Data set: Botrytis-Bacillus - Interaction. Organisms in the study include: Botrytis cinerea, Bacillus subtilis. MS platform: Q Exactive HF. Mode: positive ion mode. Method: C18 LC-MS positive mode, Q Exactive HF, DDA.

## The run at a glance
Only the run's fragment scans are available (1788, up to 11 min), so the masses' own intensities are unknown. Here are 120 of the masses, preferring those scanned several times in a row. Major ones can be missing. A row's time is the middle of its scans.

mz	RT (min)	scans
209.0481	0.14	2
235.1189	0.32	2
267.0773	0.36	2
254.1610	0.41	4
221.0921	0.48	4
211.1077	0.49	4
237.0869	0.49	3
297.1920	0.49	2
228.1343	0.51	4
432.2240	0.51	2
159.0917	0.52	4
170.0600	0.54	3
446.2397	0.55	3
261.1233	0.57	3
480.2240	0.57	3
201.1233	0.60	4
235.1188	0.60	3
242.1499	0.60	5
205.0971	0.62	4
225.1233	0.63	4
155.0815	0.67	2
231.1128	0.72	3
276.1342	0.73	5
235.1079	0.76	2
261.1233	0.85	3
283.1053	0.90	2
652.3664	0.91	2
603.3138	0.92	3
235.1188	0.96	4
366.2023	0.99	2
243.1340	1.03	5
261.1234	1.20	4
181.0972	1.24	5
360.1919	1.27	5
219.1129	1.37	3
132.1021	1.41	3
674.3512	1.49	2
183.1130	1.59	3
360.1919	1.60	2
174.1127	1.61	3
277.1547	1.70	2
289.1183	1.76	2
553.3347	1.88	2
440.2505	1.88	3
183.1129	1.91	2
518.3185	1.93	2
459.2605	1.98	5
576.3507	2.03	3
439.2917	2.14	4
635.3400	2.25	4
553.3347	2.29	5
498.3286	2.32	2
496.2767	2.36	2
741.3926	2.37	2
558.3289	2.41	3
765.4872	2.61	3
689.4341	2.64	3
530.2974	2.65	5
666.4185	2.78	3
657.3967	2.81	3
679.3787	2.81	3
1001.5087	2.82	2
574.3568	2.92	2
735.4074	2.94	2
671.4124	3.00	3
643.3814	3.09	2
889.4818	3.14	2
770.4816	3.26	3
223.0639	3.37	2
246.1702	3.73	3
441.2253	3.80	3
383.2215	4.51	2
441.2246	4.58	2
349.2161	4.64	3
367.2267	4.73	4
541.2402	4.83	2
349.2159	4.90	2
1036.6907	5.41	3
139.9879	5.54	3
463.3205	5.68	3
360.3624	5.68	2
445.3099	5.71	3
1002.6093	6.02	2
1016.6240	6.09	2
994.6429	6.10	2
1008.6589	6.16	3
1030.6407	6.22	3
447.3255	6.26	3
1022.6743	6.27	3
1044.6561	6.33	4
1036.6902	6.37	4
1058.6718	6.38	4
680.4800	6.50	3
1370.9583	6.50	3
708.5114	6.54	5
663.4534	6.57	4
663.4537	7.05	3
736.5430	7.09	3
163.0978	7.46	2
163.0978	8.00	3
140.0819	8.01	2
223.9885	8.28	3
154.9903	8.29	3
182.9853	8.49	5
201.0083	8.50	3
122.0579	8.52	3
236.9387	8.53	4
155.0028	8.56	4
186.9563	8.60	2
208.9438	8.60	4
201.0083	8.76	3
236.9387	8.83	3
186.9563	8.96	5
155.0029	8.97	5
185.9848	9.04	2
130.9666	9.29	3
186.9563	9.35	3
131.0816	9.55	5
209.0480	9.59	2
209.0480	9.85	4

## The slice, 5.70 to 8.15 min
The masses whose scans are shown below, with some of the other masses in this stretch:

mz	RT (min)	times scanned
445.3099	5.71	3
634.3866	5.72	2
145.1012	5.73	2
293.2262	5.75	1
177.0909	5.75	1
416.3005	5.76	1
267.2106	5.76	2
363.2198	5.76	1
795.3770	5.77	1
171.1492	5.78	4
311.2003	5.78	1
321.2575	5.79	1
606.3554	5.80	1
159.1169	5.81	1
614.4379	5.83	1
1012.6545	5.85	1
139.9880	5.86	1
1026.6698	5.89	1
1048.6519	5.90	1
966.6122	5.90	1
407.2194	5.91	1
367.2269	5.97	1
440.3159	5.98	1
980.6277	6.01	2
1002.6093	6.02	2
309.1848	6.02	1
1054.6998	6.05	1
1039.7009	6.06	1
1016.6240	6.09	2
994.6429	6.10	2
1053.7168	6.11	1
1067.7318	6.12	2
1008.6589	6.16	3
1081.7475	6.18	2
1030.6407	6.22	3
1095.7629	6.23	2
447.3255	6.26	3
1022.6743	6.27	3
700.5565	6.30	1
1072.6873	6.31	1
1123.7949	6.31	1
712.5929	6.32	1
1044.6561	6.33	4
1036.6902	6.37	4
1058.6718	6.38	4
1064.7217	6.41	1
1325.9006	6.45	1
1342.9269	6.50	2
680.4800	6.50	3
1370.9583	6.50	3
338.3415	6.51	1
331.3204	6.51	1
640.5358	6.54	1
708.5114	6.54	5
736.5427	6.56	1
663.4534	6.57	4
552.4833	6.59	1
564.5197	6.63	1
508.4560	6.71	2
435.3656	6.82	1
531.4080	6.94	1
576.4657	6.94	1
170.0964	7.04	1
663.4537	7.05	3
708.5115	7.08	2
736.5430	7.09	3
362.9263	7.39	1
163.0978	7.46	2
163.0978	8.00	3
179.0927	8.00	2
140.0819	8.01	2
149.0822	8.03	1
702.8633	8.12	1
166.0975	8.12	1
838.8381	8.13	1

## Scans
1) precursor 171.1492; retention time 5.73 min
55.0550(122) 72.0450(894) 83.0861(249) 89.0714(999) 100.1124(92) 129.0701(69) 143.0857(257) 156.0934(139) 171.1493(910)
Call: Likely formula C9H18N2O ([M+H]+, ion C9H19N2O+). (p = 0.90).
Chance of each structure for C9H18N2O [M+H]+: 3-Cyclohexyl-1,1-dimethylurea, CN(C)C(=O)NC1CCCCC1, p=0.48; none of these, p=0.52
Fragment ions: 55.0550 = C4H7+; 72.0450 = C3H6NO+; 83.0861 = C6H11+; 89.0714 = C3H9N2O+; 100.1124 = C6H14N+; 171.1493 = C9H19N2O+ (precursor)

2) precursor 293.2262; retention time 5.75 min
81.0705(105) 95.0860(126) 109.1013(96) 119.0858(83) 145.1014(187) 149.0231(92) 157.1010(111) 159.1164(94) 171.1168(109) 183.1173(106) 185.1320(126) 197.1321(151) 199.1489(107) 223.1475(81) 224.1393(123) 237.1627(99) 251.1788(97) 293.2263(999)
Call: Best ion formula, uncertain: C22H29+. (p = 0.80).
Fragment ions: 81.0705 = C6H9+; 95.0860 = C7H11+; 109.1013 = C8H13+; 119.0858 = C9H11+; 145.1014 = C11H13+; 157.1010 = C12H13+; 159.1164 = C12H15+; 171.1168 = C13H15+; 183.1173 = C14H15+; 185.1320 = C14H17+; 197.1321 = C15H17+; 199.1489 = C15H19+; 293.2263 = C22H29+ (precursor)

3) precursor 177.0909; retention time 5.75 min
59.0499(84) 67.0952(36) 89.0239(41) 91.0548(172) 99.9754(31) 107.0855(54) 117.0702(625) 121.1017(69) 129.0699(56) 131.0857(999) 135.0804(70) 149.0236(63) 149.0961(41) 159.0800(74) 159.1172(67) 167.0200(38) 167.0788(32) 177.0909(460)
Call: The ion is C11H13O2+. (p = 1.00).
Fragment ions: 59.0499 = C3H7O+; 91.0548 = C7H7+; 107.0855 = C8H11+; 117.0702 = C9H9+; 121.1017 = C9H13+; 129.0699 = C10H9+; 131.0857 = C10H11+; 135.0804 = C9H11O+; 149.0961 = C10H13O+; 159.0800 = C11H11O+; 177.0909 = C11H13O2+ (precursor)

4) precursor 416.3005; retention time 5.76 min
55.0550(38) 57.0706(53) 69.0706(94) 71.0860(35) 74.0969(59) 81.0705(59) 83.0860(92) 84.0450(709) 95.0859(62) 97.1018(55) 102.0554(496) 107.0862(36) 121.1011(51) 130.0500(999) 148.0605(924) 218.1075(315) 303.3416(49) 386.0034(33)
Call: Likely formula C22H41NO6 ([M+H]+, ion C22H42NO6+). (p = 0.98). Likely class: Carboxylic acids and derivatives.
Chance of each structure for C22H41NO6 [M+H]+: CCCCCCCCCCCCCCC(O)CC(=O)NC(CCC(=O)O)C(=O)O (in silico), p=0.19; none of these, p=0.81
Fragment ions: 57.0706 = C4H9+; 69.0706 = C5H9+; 74.0969 = C4H12N+; 81.0705 = C6H9+; 83.0860 = C6H11+; 84.0450 = C4H6NO+; 95.0859 = C7H11+; 97.1018 = C7H13+; 102.0554 = C4H8NO2+; 121.1011 = C9H13+; 130.0500 = C5H8NO3+; 148.0605 = C5H10NO4+

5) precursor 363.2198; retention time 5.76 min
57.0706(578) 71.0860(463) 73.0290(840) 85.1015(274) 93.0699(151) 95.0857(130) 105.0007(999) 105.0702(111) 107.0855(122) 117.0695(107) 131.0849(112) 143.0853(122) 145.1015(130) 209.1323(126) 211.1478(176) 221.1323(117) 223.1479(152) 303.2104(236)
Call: Best ion formula, uncertain: C18H35O5S+. A better scan would help confirm this. (p = 0.78).
Chance of each structure for C18H34O5S [M+H]+: CCCCCCCCCCCCOC(=O)CCS(=O)CCC(=O)O (in silico), p=0.12; none of these, p=0.88
Fragment ions: 57.0706 = C4H9+; 71.0860 = C5H11+; 73.0290 = C3H5O2+; 85.1015 = C6H13+; 93.0699 = C7H9+; 95.0857 = C7H11+; 105.0007 = C3H5O2S+; 105.0702 = C8H9+; 107.0855 = C8H11+; 117.0695 = C9H9+; 131.0849 = C10H11+; 143.0853 = C11H11+; 145.1015 = C11H13+; 211.1478 = C16H19+

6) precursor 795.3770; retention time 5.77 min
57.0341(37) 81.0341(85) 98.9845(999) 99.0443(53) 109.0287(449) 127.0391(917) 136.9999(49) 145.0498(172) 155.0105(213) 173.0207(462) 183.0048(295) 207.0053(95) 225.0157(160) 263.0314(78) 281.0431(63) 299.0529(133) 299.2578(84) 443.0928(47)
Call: Best ion formula, uncertain: C33H64O19P+. (p = 0.54).
Fragment ions: 81.0341 = C5H5O+; 98.9845 = H4O4P+; 99.0443 = C5H7O2+; 109.0287 = C6H5O2+; 127.0391 = C6H7O3+; 136.9999 = C3H6O4P+; 145.0498 = C6H9O4+; 155.0105 = C3H8O5P+; 173.0207 = C3H10O6P+; 183.0048 = C4H8O6P+; 207.0053 = C6H8O6P+; 225.0157 = C6H10O7P+; 263.0314 = C9H12O7P+; 281.0431 = C9H14O8P+; 299.0529 = C9H16O9P+; 299.2578 = C18H35O3+

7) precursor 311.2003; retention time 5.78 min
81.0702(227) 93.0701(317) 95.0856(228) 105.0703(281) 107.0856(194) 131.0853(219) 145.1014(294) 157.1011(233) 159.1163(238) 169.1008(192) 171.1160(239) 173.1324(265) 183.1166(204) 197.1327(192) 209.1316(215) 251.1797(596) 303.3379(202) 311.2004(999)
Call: The ion is C21H27O2+. (p = 0.99).
Chance of each structure for C21H30O4 [M+H-2H2O]+: CC1OC(=O)C23CCC4C(CC=C5CC(O)CCC54C)C2(O)CCC13, p=0.06; CC12CCC(O)CC1=CCC1C2CCC2(C)C3C4COC12OC3CO4, p=0.05; CC12CCC(O)CC1=CCC1C2CCC2(C)C1CC1OC12C(=O)CO, p=0.05; none of these, p=0.84
Fragment ions: 81.0702 = C6H9+; 93.0701 = C7H9+; 95.0856 = C7H11+; 105.0703 = C8H9+; 107.0856 = C8H11+; 131.0853 = C10H11+; 145.1014 = C11H13+; 157.1011 = C12H13+; 159.1163 = C12H15+; 169.1008 = C13H13+; 173.1324 = C13H17+; 183.1166 = C14H15+; 197.1327 = C15H17+; 251.1797 = C19H23+; 311.2004 = C21H27O2+ (precursor)

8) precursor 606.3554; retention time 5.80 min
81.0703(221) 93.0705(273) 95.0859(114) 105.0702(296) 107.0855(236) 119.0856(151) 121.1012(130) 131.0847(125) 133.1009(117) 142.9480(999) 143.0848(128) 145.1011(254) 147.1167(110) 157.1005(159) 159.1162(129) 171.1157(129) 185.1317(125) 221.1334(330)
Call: Low-mass fragments fit 147.1167 C11H15+, 145.1011 C11H13+, 133.1009 C10H13+, 121.1012 C9H13+, 119.0856 C9H11+, 107.0855 C8H11+, 105.0702 C8H9+, 95.0859 C7H11+, 93.0705 C7H9+, 81.0703 C6H9+.

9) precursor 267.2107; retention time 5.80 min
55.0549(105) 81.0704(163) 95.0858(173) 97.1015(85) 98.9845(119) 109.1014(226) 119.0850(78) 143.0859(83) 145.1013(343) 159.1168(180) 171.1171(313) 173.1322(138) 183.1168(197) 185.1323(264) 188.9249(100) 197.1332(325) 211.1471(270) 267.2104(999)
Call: The ion is C20H27+. (p = 1.00).
Fragment ions: 55.0549 = C4H7+; 81.0704 = C6H9+; 95.0858 = C7H11+; 97.1015 = C7H13+; 109.1014 = C8H13+; 119.0850 = C9H11+; 143.0859 = C11H11+; 145.1013 = C11H13+; 159.1168 = C12H15+; 171.1171 = C13H15+; 173.1322 = C13H17+; 183.1168 = C14H15+; 185.1323 = C14H17+; 197.1332 = C15H17+; 267.2104 = C20H27+ (precursor)

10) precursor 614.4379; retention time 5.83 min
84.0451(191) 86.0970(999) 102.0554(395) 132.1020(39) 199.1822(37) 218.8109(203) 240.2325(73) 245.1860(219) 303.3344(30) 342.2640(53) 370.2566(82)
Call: Likely formula C32H59N3O8 ([M+H]+, ion C32H60N3O8+). (p = 0.97).
Fragment ions: 84.0451 = C4H6NO+; 86.0970 = C5H12N+; 102.0554 = C4H8NO2+; 240.2325 = C15H30NO+; 245.1860 = C12H25N2O3+; 342.2640 = C19H36NO4+; 370.2566 = C15H36N3O7+

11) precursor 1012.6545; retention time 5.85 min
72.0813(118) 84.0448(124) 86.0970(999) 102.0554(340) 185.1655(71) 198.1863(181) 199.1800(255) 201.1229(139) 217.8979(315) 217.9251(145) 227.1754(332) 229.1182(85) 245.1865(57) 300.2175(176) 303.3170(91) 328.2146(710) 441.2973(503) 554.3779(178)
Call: Likely formula C50H89N7O14 ([M+H]+, ion C50H90N7O14+). (p = 0.90).
Chance of each structure for C50H89N7O14 [M+H]+: CCCCCCCCCC(O)CC(=O)NC(CCC(=O)O)C(=O)NC(CC(C)C)C(=O)NC(CC(C)C)C(=O)NC(C(=O)NC(CC(=O)O)C(=O)NC(CC(C)C)C(=O)NC(CC(C)C)C(=O)O)C(C)C (in silico), p=0.19; none of these, p=0.81
Fragment ions: 72.0813 = C4H10N+; 84.0448 = C4H6NO+; 86.0970 = C5H12N+; 102.0554 = C4H8NO2+; 185.1655 = C10H21N2O+; 198.1863 = C12H24NO+; 199.1800 = C11H23N2O+; 201.1229 = C9H17N2O3+; 227.1754 = C12H23N2O2+; 229.1182 = C10H17N2O4+; 245.1865 = C12H25N2O3+; 300.2175 = C16H30NO4+; 328.2146 = C18H26N5O+

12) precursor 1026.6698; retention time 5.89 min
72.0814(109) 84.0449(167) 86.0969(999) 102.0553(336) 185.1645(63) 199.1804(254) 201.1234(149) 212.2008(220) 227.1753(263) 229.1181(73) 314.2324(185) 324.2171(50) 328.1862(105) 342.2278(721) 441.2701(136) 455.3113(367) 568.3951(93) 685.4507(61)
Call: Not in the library, but it fragments like Surfactin A (CC(C)CCCCCCCC1CC(=O)NC(CCC(=O)O)C(=O)NC(CC(C)C)C(=O)NC(CC(C)C)C(=O)NC(C(C)C)C(=O)NC(CC(=O)O)C(=O)NC(CC(C)C)C(=O)NC(CC(C)C)C(=O)O1) offset by +18.0106 = +H2O. (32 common, 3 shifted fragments) Ion formula C51H92N7O14+. Reads as water added: a hydrated form, or a less dehydrated ion of the same compound. Treat the relationship as a lead only.
Fragment ions: 84.0449 = C4H6NO+; 86.0969 = C5H12N+; 102.0553 = C4H8NO2+; 185.1645 = C10H21N2O+; 199.1804 = C11H23N2O+; 201.1234 = C9H17N2O3+; 212.2008 = C13H26NO+; 227.1753 = C12H23N2O2+; 229.1181 = C10H17N2O4+; 314.2324 = C17H32NO4+; 324.2171 = C18H30NO4+; 342.2278 = C18H32NO5+; 455.3113 = C24H43N2O6+

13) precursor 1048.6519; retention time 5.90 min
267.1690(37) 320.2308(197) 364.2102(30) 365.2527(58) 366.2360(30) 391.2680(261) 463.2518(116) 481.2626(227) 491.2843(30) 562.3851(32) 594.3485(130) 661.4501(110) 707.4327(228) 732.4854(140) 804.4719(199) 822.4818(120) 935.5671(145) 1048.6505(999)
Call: [M+Na]+ of C51H91N7O14; a weak lead is CC(C)CCCCCCCC(O)CC(=O)NC(CCC(=O)O)C(=O)NC(CC(C)C)C(=O)NC(CC(C)C)C(=O)NC(C(=O)NC(CC(=O)O)C(=O)NC(CC(C)C)C(=O)NC(CC(C)C)C(=O)O)C(C)C or something close to it. (p = 0.54).
Fragment ions: 267.1690 = C12H24N2NaO3+; 365.2527 = C17H34N4NaO3+; 935.5671 = C45H80N6NaO13+; 1048.6505 = C51H91N7NaO14+ (precursor)

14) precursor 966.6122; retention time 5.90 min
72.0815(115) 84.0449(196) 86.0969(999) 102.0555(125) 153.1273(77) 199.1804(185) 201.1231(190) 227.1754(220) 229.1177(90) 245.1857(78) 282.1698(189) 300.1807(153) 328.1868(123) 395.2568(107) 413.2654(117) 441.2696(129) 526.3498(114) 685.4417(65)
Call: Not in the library, but it fragments like Surfactin B (CC(C)CCCCCCCCC1CC(=O)NC(CCC(=O)O)C(=O)NC(CC(C)C)C(=O)NC(CC(C)C)C(=O)NC(C(C)C)C(=O)NC(CC(=O)O)C(=O)NC(CC(C)C)C(=O)NC(CC(C)C)C(=O)O1) offset by -56.0626 = -C4H8. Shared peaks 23, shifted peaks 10. That gives C48H83N7O13 ([M+H]+). Probably C4H8 fewer (shorter chain); the site is not known. The link is tentative.
Fragment ions: 84.0449 = C4H6NO+; 86.0969 = C5H12N+; 102.0555 = C4H8NO2+; 153.1273 = C10H17O+; 199.1804 = C11H23N2O+; 201.1231 = C9H17N2O3+; 227.1754 = C12H23N2O2+; 245.1857 = C12H25N2O3+; 282.1698 = C15H24NO4+; 300.1807 = C15H26NO5+; 328.1868 = C15H26N3O5+; 395.2568 = C22H31N6O+; 441.2696 = C20H41O10+

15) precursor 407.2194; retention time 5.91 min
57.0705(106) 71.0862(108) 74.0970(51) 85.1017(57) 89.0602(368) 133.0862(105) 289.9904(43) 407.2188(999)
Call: Likely formula C24H32O4 ([M+Na]+, ion C24H32NaO4+). (p = 0.94).
Fragment ions: 57.0705 = C4H9+; 71.0862 = C5H11+; 85.1017 = C6H13+; 407.2188 = C24H32NaO4+ (precursor)

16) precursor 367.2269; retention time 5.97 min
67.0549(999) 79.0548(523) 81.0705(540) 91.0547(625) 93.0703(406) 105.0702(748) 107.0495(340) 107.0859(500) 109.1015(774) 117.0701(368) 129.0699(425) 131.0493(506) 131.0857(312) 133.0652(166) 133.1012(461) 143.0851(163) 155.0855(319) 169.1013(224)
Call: The ion is C24H31O3+. (p = 1.00).
Chance of each structure for C24H34O5 [M+H-2H2O]+: Macrolactin A, CC1CCCC=CC=CC(O)CC(O)CC=CC=CC(O)CC=CC=CC(=O)O1, p=0.22; none of these, p=0.78
Fragment ions: 67.0549 = C5H7+; 79.0548 = C6H7+; 81.0705 = C6H9+; 91.0547 = C7H7+; 93.0703 = C7H9+; 105.0702 = C8H9+; 107.0495 = C7H7O+; 107.0859 = C8H11+; 109.1015 = C8H13+; 117.0701 = C9H9+; 129.0699 = C10H9+; 131.0493 = C9H7O+; 131.0857 = C10H11+; 133.0652 = C9H9O+; 133.1012 = C10H13+; 143.0851 = C11H11+; 155.0855 = C12H11+; 169.1013 = C13H13+

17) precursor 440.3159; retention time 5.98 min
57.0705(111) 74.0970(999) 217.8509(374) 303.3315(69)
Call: The ion is C28H42NO3+. (p = 0.96).
Fragment ions: 57.0705 = C4H9+; 74.0970 = C4H12N+

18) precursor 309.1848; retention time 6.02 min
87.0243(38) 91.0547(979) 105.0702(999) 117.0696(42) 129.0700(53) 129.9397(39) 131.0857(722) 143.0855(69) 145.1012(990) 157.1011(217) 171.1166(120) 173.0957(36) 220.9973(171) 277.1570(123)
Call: The ion is C21H25O2+. (p = 1.00).
Fragment ions: 91.0547 = C7H7+; 105.0702 = C8H9+; 117.0696 = C9H9+; 129.0700 = C10H9+; 131.0857 = C10H11+; 143.0855 = C11H11+; 145.1012 = C11H13+; 157.1011 = C12H13+; 171.1166 = C13H15+

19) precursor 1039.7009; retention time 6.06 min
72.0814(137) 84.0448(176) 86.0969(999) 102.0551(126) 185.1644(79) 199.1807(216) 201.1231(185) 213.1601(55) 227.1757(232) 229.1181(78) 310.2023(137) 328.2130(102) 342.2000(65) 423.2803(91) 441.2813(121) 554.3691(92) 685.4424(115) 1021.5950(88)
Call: [M+NH4]+ of C52H91N7O13: Surfactin B, CC(C)CCCCCCCCC1CC(=O)NC(CCC(=O)O)C(=O)NC(CC(C)C)C(=O)NC(CC(C)C)C(=O)NC(C(C)C)C(=O)NC(CC(=O)O)C(=O)NC(CC(C)C)C(=O)NC(CC(C)C)C(=O)O1, or an isomer much like it. (p = 0.92). Likely class: Peptidomimetics. A better scan would help confirm this.
Chance of each structure for C52H91N7O13 [M+NH4]+: Surfactin B, CC(C)CCCCCCCCC1CC(=O)NC(CCC(=O)O)C(=O)NC(CC(C)C)C(=O)NC(CC(C)C)C(=O)NC(C(C)C)C(=O)NC(CC(=O)O)C(=O)NC(CC(C)C)C(=O)NC(CC(C)C)C(=O)O1, p=0.16; Surfactin, CCCCCCCCCCCC1CC(=O)NC(CCC(=O)O)C(=O)NC(CC(C)C)C(=O)NC(CC(C)C)C(=O)NC(C(C)C)C(=O)NC(CC(=O)O)C(=O)NC(CC(C)C)C(=O)NC(CC(C)C)C(=O)O1, p=0.08; CCC(C)C1NC(=O)C(CC(C)C)NC(=O)C(CC(=O)O)NC(=O)C(C(C)C)NC(=O)C(CC(C)C)NC(=O)C(CC(C)C)NC(=O)C(CCC(=O)O)NC(=O)CC(CCCCCCCCC(C)C)OC1=O, p=0.06; CCC(C)CCCCCCCC1CC(=O)NC(CCC(=O)O)C(=O)NC(CC(C)C)C(=O)NC(CC(C)C)C(=O)NC(C(C)C)C(=O)NC(CC(=O)O)C(=O)NC(CC(C)C)C(=O)NC(CC(C)C)C(=O)O1, p=0.03; none of these, p=0.67
Fragment ions: 72.0814 = C4H10N+; 84.0448 = C4H6NO+; 86.0969 = C5H12N+; 102.0551 = C4H8NO2+; 185.1644 = C10H21N2O+; 199.1807 = C11H23N2O+; 201.1231 = C9H17N2O3+; 213.1601 = C11H21N2O2+; 227.1757 = C12H23N2O2+; 229.1181 = C10H17N2O4+; 423.2803 = C30H35N2+; 685.4424 = C39H61N2O8+

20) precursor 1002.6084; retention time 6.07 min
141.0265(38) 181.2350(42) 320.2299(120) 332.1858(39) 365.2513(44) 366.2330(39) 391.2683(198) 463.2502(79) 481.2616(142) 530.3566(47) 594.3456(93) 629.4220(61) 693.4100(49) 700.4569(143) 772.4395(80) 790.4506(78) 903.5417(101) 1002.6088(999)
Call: [M+Na]+ of C49H85N7O13; a weak lead is CC(C)CCCCCCC1CC(=O)NC(CCC(=O)O)C(=O)NC(CC(C)C)C(=O)NC(CC(C)C)C(=O)NC(C(C)C)C(=O)NC(CC(=O)O)C(=O)NC(CC(C)C)C(=O)NC(C(C)C)C(=O)O1 or something close to it. A better scan would help confirm this. (p = 0.52).
Fragment ions: 141.0265 = C3H6N2NaO3+; 320.2299 = C13H30N5O4+; 365.2513 = C14H33N6O5+; 790.4506 = C41H64N3O12+; 903.5417 = C44H76N6NaO12+; 1002.6088 = C49H85N7NaO13+ (precursor)

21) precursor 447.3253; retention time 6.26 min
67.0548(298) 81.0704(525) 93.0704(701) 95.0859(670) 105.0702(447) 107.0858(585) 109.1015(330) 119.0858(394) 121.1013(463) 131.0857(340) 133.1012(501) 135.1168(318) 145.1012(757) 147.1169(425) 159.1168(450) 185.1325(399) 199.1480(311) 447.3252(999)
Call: Best ion formula, uncertain: C29H44NaO2+. Another ion of the same compound would help confirm this. (p = 0.51).
Fragment ions: 67.0548 = C5H7+; 81.0704 = C6H9+; 93.0704 = C7H9+; 95.0859 = C7H11+; 105.0702 = C8H9+; 107.0858 = C8H11+; 109.1015 = C8H13+; 119.0858 = C9H11+; 121.1013 = C9H13+; 131.0857 = C10H11+; 133.1012 = C10H13+; 135.1168 = C10H15+; 145.1012 = C11H13+; 147.1169 = C11H15+; 159.1168 = C12H15+; 185.1325 = C14H17+; 199.1480 = C15H19+; 447.3252 = C29H44NaO2+ (precursor)

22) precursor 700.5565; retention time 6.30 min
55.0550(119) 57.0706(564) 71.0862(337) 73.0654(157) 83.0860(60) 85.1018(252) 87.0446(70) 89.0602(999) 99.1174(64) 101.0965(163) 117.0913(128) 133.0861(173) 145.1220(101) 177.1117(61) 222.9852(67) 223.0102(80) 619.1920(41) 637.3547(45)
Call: Likely formula C36H74O11 ([M+NH4]+, ion C36H78NO11+). (p = 0.96). Likely class: Organooxygen compounds.
Chance of each structure for C36H74O11 [M+NH4]+: CCCCCCCCCCCCCCCCOCCOCCOCCOCCOCCOCCOCCOCCOCCOCCO, p=0.51; none of these, p=0.49
Fragment ions: 55.0550 = C4H7+; 57.0706 = C4H9+; 71.0862 = C5H11+; 73.0654 = C4H9O+; 83.0860 = C6H11+; 85.1018 = C6H13+; 87.0446 = C4H7O2+; 89.0602 = C4H9O2+; 99.1174 = C7H15+; 101.0965 = C6H13O+; 117.0913 = C6H13O2+; 133.0861 = C6H13O3+; 145.1220 = C8H17O2+; 177.1117 = C8H17O4+

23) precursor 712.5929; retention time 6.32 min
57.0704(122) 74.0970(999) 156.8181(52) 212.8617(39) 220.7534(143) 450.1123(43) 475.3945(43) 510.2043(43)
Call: Low-mass fragments fit 74.0970 C4H12N+, 57.0704 C4H9+.

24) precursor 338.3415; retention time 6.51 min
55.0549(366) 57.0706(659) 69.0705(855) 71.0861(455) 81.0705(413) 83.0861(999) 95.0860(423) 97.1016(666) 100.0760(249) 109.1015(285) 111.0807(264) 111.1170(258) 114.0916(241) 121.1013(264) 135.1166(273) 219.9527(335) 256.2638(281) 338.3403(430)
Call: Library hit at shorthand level: FA 22:1 amide | C22H43NO | [M+H]+. Compound class: fatty acid amide.
Fragment ions: 55.0549 = C4H7+; 57.0706 = C4H9+; 69.0705 = C5H9+; 71.0861 = C5H11+; 81.0705 = C6H9+; 83.0861 = C6H11+; 95.0860 = C7H11+; 97.1016 = C7H13+; 100.0760 = C5H10NO+; 109.1015 = C8H13+; 111.0807 = C7H11O+; 111.1170 = C8H15+; 114.0916 = C6H12NO+; 121.1013 = C9H13+; 135.1166 = C10H15+; 338.3403 = C22H44NO+ (precursor)

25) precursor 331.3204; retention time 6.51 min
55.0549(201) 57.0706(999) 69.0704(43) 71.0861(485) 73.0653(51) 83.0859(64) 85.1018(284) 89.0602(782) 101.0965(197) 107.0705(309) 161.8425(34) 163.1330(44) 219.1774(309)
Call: Likely formula C20H42O3 ([M+H]+, ion C20H43O3+). (p = 0.99). Likely class: Organooxygen compounds.
Chance of each structure for C20H42O3 [M+H]+: 1-[2-(2-butoxyethoxy)ethoxy]dodecane, CCCCCCCCCCCCOCCOCCOCCCC, p=0.49; 2-(2-hexadecoxyethoxy)ethanol, CCCCCCCCCCCCCCCCOCCOCCO, p=0.09; none of these, p=0.42
Fragment ions: 55.0549 = C4H7+; 57.0706 = C4H9+; 69.0704 = C5H9+; 71.0861 = C5H11+; 73.0653 = C4H9O+; 83.0859 = C6H11+; 85.1018 = C6H13+; 101.0965 = C6H13O+; 107.0705 = C4H11O3+; 163.1330 = C8H19O3+

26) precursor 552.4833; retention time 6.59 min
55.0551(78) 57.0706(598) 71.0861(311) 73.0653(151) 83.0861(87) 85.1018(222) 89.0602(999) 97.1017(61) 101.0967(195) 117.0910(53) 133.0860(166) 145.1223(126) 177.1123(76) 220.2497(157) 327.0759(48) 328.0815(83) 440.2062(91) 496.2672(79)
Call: Likely formula C30H62O7 ([M+NH4]+, ion C30H66NO7+). (p = 0.97). Likely class: Organooxygen compounds.
Chance of each structure for C30H62O7 [M+NH4]+: CCCCCCCCCCCCCCCCCCOCCOCCOCCOCCOCCOCCO, p=0.15; CCCCCCCCCCCCCCOCCOCCOCCOCCOCCOCCOCCCC (in silico), p=0.15; none of these, p=0.70
Fragment ions: 55.0551 = C4H7+; 57.0706 = C4H9+; 71.0861 = C5H11+; 73.0653 = C4H9O+; 83.0861 = C6H11+; 85.1018 = C6H13+; 97.1017 = C7H13+; 101.0967 = C6H13O+; 117.0910 = C6H13O2+; 145.1223 = C8H17O2+

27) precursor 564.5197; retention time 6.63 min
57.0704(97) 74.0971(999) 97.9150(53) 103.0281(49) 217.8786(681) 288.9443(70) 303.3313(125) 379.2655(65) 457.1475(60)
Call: Low-mass fragments fit 74.0971 C4H12N+, 57.0704 C4H9+.

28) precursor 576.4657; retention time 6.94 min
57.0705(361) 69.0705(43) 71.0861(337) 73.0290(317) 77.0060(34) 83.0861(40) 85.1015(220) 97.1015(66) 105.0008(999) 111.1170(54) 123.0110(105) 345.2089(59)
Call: The ion is C32H66NO5S+. (p = 0.92).
Fragment ions: 57.0705 = C4H9+; 69.0705 = C5H9+; 71.0861 = C5H11+; 73.0290 = C3H5O2+; 85.1015 = C6H13+; 97.1015 = C7H13+; 105.0008 = C3H5O2S+; 111.1170 = C8H15+; 123.0110 = C3H7O3S+

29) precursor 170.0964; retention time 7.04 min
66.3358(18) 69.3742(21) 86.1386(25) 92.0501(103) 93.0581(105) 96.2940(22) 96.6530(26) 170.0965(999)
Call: The ion is C12H12N+. (p = 1.00).
Fragment ions: 92.0501 = C6H6N+; 93.0581 = C6H7N+•; 170.0965 = C12H12N+ (precursor)

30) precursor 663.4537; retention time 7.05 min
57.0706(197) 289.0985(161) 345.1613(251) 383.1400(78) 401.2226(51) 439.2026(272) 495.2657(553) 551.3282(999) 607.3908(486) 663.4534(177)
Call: [M+H]+ of C42H63O4P. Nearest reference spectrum Tris(2,4-di-tert-butylphenyl)phosphate, CC(C)(C)c1ccc(OP(=O)(Oc2ccc(C(C)(C)C)cc2C(C)(C)C)Oc2ccc(C(C)(C)C)cc2C(C)(C)C)c(C(C)(C)C)c1; the fit is partial, so an isomer is as likely.
Fragment ions: 439.2026 = C26H32O4P+; 495.2657 = C30H40O4P+; 551.3282 = C34H48O4P+; 607.3908 = C38H56O4P+; 663.4534 = C42H64O4P+ (precursor)

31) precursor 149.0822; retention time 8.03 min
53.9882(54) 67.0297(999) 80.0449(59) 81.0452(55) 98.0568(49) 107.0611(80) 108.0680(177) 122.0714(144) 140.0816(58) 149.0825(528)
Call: The ion is C7H9N4+. (p = 1.00).
Fragment ions: 67.0297 = C3H3N2+; 81.0452 = C4H5N2+; 107.0611 = C6H7N2+; 108.0680 = C6H8N2+•; 122.0714 = C6H8N3+; 149.0825 = C7H9N4+ (precursor)

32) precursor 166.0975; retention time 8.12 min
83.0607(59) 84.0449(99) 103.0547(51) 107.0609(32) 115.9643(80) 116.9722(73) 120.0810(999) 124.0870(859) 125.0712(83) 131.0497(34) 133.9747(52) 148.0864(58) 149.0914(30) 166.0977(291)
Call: The ion is C8H12N3O+.

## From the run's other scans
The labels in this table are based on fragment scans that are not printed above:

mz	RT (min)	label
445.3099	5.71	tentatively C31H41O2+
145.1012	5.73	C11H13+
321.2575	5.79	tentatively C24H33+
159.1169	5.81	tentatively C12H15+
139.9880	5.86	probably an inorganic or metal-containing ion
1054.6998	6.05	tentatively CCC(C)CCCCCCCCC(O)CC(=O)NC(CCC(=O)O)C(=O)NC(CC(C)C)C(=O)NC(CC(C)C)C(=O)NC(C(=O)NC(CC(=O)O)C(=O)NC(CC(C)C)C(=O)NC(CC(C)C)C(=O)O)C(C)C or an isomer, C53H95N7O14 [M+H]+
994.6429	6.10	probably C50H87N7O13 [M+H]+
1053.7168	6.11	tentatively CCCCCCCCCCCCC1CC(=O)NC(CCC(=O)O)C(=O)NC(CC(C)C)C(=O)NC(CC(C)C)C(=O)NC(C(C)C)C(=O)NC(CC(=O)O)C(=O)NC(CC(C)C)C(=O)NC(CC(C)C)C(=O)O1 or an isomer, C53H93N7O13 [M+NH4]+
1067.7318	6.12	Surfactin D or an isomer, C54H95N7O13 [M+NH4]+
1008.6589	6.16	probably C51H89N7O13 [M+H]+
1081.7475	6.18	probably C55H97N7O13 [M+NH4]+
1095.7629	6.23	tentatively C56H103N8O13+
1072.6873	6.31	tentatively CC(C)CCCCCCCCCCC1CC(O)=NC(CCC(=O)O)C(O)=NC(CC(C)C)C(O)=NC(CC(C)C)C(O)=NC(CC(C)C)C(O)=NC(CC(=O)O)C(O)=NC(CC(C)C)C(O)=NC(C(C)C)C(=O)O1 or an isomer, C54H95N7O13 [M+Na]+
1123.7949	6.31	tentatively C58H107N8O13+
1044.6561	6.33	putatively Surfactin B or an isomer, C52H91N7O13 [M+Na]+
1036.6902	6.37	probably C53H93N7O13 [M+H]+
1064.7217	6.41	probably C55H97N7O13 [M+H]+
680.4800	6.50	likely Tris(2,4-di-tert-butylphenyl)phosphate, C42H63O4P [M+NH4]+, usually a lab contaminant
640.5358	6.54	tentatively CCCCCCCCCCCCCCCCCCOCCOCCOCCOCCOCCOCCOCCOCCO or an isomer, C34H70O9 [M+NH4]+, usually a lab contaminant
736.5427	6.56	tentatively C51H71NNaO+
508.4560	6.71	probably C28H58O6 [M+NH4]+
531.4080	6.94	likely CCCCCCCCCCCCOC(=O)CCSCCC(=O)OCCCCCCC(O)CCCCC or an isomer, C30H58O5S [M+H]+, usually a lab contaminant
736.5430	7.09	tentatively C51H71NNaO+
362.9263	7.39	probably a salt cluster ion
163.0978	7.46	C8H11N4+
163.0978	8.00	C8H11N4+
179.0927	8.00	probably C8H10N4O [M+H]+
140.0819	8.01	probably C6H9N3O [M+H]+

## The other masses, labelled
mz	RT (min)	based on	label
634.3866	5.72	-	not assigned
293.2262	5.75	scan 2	tentatively C22H29+
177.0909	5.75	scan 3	C11H13O2+
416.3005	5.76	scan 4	probably C22H41NO6 [M+H]+
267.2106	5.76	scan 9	C20H27+
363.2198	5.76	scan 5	tentatively C18H35O5S+
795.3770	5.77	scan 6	tentatively C33H64O19P+
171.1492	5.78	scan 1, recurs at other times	probably C9H18N2O [M+H]+ (perhaps background, or a peak's tail)
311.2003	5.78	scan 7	C21H27O2+
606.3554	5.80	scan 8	not assigned
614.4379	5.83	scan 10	probably C32H59N3O8 [M+H]+
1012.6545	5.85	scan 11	probably C50H89N7O14 [M+H]+
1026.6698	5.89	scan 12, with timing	probably [M+H]+ of the molecule that gives 1048.6519 (C51H91N7O14)
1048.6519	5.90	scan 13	tentatively CC(C)CCCCCCCC(O)CC(=O)NC(CCC(=O)O)C(=O)NC(CC(C)C)C(=O)NC(CC(C)C)C(=O)NC(C(=O)NC(CC(=O)O)C(=O)NC(CC(C)C)C(=O)NC(CC(C)C)C(=O)O)C(C)C or an isomer, C51H91N7O14 [M+Na]+
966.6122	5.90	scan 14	probably C48H83N7O13 [M+H]+
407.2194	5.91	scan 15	probably C24H32O4 [M+Na]+
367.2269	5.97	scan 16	C24H31O3+
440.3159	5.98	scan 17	C28H42NO3+
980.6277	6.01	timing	probably [M+H]+ of the molecule that gives 1002.6093 (C49H85N7O13)
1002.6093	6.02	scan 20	tentatively CC(C)CCCCCCC1CC(=O)NC(CCC(=O)O)C(=O)NC(CC(C)C)C(=O)NC(CC(C)C)C(=O)NC(C(C)C)C(=O)NC(CC(=O)O)C(=O)NC(CC(C)C)C(=O)NC(C(C)C)C(=O)O1 or an isomer, C49H85N7O13 [M+Na]+
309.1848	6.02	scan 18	C21H25O2+
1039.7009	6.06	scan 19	likely Surfactin B or an isomer, C52H91N7O13 [M+NH4]+
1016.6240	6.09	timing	probably [M+Na]+ of the molecule that gives 994.6429 (C50H87N7O13)
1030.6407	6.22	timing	probably [M+Na]+ of the molecule that gives 1008.6589 (C51H89N7O13)
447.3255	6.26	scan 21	tentatively C29H44NaO2+
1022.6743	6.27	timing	probably [M+H]+ of the molecule that gives 1044.6561 (putatively Surfactin B or an isomer)
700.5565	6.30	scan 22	probably C36H74O11 [M+NH4]+, in a PEG-type series, so probably a contaminant
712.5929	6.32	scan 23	not assigned
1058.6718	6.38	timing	probably [M+Na]+ of the molecule that gives 1036.6902 (C53H93N7O13)
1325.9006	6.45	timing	probably [2M+H]+ of the molecule that gives 680.4800 (likely Tris(2,4-di-tert-butylphenyl)phosphate), usually a lab contaminant
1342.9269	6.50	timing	probably [2M+NH4]+ of the molecule that gives 680.4800 (likely Tris(2,4-di-tert-butylphenyl)phosphate), usually a lab contaminant
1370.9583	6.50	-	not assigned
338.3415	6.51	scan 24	putatively FA 22:1 amide, C22H43NO [M+H]+, usually a lab contaminant
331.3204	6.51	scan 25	probably C20H42O3 [M+H]+
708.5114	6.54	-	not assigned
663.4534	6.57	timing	probably [M+H]+ of the molecule that gives 680.4800 (likely Tris(2,4-di-tert-butylphenyl)phosphate), usually a lab contaminant
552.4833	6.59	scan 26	probably C30H62O7 [M+NH4]+
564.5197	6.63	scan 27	not assigned
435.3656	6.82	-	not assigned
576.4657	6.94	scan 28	C32H66NO5S+
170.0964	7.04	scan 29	C12H12N+
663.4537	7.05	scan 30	tentatively Tris(2,4-di-tert-butylphenyl)phosphate or an isomer, C42H63O4P [M+H]+, usually a lab contaminant
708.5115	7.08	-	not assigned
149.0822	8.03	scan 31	C7H9N4+
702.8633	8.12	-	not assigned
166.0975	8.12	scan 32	probably C8H12N3O+
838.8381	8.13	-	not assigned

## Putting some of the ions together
- At 5.90 min, 2 masses probably come from one molecule, tentatively CC(C)CCCCCCCC(O)CC(=O)NC(CCC(=O)O)C(=O)NC(CC(C)C)C(=O)NC(CC(C)C)C(=O)NC(C(=O)NC(CC(=O)O)C(=O)NC(CC(C)C)C(=O)NC(CC(C)C)C(=O)O)C(C)C or an isomer (C51H91N7O14): 1048.6519 [M+Na]+ and 1026.6698 [M+H]+.
- At 6.02 min, 2 masses probably come from one molecule, tentatively CC(C)CCCCCCC1CC(=O)NC(CCC(=O)O)C(=O)NC(CC(C)C)C(=O)NC(CC(C)C)C(=O)NC(C(C)C)C(=O)NC(CC(=O)O)C(=O)NC(CC(C)C)C(=O)NC(C(C)C)C(=O)O1 or an isomer (C49H85N7O13): 1002.6093 [M+Na]+ and 980.6277 [M+H]+.
- At 6.10 min, 2 masses probably come from one molecule, C50H87N7O13: 994.6429 [M+H]+ and 1016.6240 [M+Na]+.
- At 6.16 min, 2 masses probably come from one molecule, C51H89N7O13: 1008.6589 [M+H]+ and 1030.6407 [M+Na]+.
- At 6.33 min, 2 masses probably come from one molecule, putatively Surfactin B or an isomer (C52H91N7O13): 1044.6561 [M+Na]+ and 1022.6743 [M+H]+.
- At 6.37 min, 2 masses probably come from one molecule, C53H93N7O13: 1036.6902 [M+H]+ and 1058.6718 [M+Na]+.
- At 6.50 min, 4 masses probably come from one molecule, likely Tris(2,4-di-tert-butylphenyl)phosphate (C42H63O4P), usually a lab contaminant: 680.4800 [M+NH4]+, 663.4534 [M+H]+, 1325.9006 [2M+H]+ and 1342.9269 [2M+NH4]+.